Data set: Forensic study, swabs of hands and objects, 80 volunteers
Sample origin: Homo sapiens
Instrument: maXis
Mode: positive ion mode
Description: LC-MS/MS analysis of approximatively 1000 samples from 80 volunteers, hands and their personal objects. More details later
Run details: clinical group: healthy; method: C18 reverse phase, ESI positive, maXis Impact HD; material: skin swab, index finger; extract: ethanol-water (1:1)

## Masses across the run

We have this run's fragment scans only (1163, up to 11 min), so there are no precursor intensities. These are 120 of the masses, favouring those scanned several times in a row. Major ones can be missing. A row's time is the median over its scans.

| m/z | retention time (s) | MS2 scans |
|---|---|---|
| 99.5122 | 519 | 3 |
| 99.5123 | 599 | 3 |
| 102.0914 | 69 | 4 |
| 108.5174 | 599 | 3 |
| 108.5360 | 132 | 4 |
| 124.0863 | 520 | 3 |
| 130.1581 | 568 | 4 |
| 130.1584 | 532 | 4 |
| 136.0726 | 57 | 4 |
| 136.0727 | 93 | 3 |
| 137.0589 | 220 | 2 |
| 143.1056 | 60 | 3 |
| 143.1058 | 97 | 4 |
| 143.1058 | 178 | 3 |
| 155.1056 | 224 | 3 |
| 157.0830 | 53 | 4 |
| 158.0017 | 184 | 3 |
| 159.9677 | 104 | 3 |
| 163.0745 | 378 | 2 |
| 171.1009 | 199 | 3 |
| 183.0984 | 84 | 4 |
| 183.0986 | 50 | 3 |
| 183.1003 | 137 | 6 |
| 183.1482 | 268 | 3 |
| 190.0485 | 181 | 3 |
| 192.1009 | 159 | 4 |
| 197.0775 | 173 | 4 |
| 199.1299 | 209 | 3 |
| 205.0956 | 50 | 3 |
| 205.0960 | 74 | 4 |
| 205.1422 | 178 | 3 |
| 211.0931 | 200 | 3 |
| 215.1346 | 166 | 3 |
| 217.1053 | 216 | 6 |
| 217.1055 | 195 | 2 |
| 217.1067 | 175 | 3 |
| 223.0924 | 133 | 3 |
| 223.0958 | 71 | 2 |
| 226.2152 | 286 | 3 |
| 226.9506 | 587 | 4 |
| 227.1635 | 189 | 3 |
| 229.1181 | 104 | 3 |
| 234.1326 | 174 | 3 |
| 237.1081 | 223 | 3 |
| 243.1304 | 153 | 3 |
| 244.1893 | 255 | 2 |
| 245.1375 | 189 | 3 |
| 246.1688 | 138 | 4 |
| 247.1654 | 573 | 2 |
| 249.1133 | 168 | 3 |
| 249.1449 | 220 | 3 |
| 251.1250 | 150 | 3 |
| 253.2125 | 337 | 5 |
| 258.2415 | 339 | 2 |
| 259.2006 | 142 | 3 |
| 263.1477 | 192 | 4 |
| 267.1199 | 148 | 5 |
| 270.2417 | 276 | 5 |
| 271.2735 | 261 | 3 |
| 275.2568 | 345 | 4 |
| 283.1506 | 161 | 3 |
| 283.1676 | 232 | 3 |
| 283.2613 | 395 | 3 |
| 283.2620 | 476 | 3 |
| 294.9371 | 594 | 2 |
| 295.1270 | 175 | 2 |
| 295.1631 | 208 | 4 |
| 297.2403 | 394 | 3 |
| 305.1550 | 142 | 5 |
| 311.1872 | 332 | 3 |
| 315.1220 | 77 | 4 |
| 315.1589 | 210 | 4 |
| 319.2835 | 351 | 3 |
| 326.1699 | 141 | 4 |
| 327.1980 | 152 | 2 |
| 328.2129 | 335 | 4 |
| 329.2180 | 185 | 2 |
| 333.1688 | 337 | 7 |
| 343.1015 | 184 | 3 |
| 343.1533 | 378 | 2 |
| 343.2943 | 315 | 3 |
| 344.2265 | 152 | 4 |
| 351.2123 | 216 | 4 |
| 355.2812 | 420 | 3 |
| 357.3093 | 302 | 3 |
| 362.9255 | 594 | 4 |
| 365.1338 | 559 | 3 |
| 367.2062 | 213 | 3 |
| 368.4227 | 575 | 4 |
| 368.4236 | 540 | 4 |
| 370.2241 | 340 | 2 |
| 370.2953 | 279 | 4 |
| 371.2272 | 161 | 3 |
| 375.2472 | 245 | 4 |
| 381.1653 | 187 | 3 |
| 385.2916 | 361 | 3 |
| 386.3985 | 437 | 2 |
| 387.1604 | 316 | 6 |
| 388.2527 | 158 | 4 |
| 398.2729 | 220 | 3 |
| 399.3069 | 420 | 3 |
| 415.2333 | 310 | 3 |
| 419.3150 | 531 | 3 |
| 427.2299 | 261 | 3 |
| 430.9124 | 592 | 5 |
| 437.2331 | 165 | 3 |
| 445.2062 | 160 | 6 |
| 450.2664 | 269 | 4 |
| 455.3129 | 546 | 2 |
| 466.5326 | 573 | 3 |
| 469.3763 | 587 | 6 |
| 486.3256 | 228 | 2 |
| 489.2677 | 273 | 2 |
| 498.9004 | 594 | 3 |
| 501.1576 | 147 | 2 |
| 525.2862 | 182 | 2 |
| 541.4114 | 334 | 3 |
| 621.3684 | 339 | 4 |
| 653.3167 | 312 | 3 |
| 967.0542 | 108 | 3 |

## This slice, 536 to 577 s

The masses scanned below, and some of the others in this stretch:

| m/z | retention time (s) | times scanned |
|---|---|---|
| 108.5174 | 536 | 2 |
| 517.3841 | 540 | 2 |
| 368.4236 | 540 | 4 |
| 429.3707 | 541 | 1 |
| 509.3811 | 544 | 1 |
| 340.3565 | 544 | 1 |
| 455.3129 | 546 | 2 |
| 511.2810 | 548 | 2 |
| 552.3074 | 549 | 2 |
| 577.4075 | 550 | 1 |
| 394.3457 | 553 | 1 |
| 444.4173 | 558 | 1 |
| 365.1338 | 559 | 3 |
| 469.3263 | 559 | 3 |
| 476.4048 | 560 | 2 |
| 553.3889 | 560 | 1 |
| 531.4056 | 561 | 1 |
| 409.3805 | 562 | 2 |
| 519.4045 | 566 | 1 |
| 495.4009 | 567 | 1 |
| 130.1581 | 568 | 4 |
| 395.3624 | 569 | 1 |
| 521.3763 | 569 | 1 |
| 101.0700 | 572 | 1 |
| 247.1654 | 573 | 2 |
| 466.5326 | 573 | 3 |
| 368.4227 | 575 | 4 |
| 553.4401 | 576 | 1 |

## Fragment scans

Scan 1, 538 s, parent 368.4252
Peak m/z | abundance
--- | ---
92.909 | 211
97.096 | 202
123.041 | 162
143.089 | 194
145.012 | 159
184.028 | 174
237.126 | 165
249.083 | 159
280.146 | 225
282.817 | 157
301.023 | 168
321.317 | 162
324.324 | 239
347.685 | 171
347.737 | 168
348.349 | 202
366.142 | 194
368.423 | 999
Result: Tentative composition C25H54N+. This scan alone may not settle the call. Much of the strong signal is not assigned to this ion.

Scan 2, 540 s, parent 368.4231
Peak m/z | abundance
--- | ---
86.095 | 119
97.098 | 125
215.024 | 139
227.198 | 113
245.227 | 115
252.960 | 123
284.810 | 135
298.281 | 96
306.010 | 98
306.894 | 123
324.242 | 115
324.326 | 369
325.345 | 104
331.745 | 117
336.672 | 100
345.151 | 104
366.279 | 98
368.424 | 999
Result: Tentative composition C25H54N+. Much of the strong signal is not assigned to this ion.

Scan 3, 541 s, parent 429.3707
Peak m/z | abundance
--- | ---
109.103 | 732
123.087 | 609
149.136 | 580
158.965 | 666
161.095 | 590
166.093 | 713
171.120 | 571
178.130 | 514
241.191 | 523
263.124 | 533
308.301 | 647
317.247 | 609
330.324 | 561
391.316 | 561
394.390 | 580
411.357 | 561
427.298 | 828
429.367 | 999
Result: Tentative composition C29H49O2+. Much of the strong signal is not assigned to this ion.

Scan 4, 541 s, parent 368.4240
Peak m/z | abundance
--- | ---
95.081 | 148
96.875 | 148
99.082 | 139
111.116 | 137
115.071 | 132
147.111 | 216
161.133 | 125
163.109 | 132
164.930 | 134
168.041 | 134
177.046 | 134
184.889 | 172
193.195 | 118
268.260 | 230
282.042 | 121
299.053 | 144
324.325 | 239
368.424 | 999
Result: Tentative composition C25H54N+. Much of the strong signal is not assigned to this ion.

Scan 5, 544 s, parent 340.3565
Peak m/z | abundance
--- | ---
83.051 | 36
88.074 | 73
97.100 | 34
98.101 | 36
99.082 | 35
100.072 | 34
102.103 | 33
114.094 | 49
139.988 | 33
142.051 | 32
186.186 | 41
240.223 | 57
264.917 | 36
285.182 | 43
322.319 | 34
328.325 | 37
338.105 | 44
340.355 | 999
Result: Tentative composition C22H46NO+.

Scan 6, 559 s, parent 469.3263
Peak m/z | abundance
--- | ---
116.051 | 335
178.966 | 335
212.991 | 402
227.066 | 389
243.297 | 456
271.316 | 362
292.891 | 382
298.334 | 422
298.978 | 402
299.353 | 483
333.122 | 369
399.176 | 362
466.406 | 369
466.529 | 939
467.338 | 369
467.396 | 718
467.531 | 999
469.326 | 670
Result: Ion formula C28H46NaO4+; adduct and structure open. This ion alone may not settle the call. Much of the strong signal is not assigned to this ion.

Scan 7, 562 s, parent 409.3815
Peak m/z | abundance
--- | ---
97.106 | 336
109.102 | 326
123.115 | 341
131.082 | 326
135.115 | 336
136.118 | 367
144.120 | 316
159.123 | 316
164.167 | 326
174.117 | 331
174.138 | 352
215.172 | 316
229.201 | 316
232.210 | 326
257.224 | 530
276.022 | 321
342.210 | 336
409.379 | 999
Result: Tentative composition C30H49+. Much of the strong signal is not assigned to this ion.

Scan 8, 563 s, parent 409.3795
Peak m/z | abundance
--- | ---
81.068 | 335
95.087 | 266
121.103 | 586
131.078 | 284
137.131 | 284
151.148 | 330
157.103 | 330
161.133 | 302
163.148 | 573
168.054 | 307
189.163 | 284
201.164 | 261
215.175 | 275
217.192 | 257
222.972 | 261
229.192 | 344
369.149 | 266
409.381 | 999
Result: Tentative composition C30H49+. This scan alone may not settle the call. Much of the strong signal is not assigned to this ion.

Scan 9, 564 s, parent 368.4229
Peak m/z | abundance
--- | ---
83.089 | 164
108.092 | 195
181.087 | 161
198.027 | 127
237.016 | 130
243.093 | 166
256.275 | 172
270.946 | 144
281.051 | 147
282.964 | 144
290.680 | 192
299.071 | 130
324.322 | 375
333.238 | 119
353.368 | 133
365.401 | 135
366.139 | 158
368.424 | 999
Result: Tentative composition C25H54N+. This scan alone may not settle the call. Much of the strong signal is not assigned to this ion.

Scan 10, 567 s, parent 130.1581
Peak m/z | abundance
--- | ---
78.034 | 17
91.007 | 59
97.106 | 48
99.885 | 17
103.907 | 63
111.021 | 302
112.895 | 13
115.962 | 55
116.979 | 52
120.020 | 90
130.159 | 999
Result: Tentative composition C8H20N+. This scan alone may not settle the call.

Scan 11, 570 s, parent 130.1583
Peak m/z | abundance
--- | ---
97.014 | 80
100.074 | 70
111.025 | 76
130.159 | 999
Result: Tentative composition C8H20N+.

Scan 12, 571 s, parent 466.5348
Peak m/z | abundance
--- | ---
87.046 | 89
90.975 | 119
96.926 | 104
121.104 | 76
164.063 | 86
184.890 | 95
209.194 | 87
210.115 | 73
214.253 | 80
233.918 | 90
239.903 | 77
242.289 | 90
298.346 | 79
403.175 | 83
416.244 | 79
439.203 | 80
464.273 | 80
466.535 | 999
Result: Tentative composition C32H68N+. This scan alone may not settle the call.

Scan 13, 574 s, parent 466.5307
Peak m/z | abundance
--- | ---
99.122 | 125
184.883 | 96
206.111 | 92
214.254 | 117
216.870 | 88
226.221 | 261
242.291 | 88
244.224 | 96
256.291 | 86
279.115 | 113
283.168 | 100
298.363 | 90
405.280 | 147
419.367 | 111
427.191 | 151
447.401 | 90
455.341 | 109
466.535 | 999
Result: Tentative composition C32H68N+. This scan alone may not settle the call.

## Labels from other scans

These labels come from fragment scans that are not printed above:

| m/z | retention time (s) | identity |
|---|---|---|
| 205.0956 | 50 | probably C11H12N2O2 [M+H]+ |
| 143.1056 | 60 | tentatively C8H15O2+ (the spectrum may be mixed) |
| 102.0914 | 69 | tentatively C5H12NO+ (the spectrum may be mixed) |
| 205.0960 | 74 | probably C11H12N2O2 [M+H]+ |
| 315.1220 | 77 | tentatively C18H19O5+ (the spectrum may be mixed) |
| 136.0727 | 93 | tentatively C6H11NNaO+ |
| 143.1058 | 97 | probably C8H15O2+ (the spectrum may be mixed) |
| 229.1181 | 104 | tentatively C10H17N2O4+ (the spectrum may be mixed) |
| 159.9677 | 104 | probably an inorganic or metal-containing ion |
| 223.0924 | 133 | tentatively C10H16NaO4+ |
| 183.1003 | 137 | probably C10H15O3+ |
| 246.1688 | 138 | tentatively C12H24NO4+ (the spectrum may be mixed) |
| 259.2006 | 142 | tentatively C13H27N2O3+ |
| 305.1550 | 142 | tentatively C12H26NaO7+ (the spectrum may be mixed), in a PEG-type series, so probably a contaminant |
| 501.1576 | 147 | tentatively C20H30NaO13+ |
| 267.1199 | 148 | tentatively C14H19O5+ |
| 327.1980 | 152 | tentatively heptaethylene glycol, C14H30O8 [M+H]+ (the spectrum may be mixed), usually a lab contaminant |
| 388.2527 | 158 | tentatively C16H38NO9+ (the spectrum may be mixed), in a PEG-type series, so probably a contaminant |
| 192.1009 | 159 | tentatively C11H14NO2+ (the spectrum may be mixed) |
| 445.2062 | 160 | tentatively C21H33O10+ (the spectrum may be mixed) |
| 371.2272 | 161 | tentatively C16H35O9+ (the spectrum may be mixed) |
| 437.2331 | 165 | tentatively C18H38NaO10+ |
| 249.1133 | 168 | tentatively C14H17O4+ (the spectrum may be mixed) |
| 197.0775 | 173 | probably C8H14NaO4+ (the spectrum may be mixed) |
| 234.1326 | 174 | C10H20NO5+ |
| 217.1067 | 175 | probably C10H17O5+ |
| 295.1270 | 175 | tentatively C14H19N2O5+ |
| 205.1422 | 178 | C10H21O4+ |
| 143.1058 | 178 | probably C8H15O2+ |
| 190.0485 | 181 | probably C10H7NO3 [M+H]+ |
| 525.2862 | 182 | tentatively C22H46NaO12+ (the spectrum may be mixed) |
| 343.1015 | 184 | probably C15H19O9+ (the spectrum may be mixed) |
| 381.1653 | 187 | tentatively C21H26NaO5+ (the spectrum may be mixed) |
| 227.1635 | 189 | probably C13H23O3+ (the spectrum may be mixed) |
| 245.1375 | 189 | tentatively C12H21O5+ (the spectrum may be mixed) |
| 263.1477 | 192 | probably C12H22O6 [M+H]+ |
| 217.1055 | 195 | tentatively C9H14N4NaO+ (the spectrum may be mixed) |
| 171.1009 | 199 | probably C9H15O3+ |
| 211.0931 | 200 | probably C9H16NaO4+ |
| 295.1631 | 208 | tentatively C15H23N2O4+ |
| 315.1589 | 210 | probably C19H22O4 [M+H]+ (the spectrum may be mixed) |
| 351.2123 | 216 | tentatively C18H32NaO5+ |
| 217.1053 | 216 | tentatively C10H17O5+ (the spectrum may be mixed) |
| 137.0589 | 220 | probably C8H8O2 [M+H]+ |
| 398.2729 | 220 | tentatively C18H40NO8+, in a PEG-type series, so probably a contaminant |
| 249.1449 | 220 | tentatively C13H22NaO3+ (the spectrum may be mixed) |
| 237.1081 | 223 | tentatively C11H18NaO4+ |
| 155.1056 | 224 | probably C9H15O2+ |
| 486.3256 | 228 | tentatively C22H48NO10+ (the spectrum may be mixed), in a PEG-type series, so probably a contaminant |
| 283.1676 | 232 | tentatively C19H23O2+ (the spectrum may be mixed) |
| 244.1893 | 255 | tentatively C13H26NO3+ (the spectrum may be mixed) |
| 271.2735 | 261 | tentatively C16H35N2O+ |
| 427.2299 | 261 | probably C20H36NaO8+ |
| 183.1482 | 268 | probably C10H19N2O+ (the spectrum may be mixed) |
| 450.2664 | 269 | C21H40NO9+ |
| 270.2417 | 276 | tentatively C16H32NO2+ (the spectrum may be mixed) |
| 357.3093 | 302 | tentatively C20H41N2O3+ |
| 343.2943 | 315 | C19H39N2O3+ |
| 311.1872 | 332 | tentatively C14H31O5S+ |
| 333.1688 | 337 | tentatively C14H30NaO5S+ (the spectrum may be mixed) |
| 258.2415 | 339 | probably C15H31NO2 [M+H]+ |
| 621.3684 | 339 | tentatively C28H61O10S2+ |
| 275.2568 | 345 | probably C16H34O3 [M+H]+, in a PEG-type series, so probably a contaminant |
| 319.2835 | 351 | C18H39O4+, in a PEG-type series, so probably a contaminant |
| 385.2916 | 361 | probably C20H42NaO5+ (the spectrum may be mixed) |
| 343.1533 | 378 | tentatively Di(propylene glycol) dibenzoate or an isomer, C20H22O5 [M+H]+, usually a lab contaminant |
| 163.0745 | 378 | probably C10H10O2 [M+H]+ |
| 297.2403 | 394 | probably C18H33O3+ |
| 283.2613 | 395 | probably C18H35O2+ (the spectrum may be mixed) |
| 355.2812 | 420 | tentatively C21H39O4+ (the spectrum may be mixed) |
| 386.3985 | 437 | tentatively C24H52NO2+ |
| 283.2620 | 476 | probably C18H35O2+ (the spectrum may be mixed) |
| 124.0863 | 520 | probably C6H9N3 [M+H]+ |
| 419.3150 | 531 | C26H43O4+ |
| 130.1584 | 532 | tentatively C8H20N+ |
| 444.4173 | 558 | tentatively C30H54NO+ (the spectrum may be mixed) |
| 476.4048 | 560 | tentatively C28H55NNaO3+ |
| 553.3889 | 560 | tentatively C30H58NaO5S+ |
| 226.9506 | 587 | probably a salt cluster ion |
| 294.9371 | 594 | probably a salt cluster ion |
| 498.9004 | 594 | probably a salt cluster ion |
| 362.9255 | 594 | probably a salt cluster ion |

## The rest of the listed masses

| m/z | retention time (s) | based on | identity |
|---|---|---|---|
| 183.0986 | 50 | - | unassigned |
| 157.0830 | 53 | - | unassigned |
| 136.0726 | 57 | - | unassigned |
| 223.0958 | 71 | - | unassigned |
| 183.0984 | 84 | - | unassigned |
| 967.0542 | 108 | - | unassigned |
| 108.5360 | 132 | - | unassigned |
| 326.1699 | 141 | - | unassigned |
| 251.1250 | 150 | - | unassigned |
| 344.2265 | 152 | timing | probably [M+NH4]+ of the molecule that gives 327.1980 (tentatively heptaethylene glycol), usually a lab contaminant |
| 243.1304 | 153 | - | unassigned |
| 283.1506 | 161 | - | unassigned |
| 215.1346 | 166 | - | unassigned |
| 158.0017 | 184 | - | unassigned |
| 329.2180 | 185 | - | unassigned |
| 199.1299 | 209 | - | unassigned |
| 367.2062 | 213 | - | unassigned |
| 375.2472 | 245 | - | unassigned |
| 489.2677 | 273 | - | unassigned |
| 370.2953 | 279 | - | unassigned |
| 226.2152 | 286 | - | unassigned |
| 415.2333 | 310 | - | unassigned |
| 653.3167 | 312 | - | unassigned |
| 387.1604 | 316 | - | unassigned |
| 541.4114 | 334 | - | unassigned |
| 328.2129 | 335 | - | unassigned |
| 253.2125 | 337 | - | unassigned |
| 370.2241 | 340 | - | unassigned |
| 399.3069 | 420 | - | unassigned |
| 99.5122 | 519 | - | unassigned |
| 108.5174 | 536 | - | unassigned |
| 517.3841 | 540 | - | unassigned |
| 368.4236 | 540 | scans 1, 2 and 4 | tentatively C25H54N+ (the spectrum may be mixed) |
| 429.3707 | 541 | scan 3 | tentatively C29H49O2+ (the spectrum may be mixed) |
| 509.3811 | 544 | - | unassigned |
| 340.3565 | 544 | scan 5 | tentatively C22H46NO+ |
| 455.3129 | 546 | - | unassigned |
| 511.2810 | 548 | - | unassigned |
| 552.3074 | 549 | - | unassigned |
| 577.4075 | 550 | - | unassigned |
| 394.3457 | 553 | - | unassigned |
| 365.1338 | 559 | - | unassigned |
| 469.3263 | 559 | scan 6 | probably C28H46NaO4+ (the spectrum may be mixed) |
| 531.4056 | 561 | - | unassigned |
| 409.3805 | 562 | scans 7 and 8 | tentatively C30H49+ (the spectrum may be mixed) |
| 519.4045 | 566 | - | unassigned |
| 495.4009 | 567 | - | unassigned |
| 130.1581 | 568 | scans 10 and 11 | tentatively C8H20N+ |
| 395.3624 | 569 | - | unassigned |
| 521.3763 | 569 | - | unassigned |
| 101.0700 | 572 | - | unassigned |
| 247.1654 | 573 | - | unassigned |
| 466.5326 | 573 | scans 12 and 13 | tentatively C32H68N+ |
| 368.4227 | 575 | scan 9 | tentatively C25H54N+ (the spectrum may be mixed) |
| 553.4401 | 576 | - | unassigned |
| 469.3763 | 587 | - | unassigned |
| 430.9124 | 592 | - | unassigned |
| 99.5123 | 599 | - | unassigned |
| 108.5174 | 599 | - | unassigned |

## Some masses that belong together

- At 152 s, 2 masses probably come from one molecule, tentatively heptaethylene glycol (C14H30O8), usually a lab contaminant: 327.1980 [M+H]+ and 344.2265 [M+NH4]+.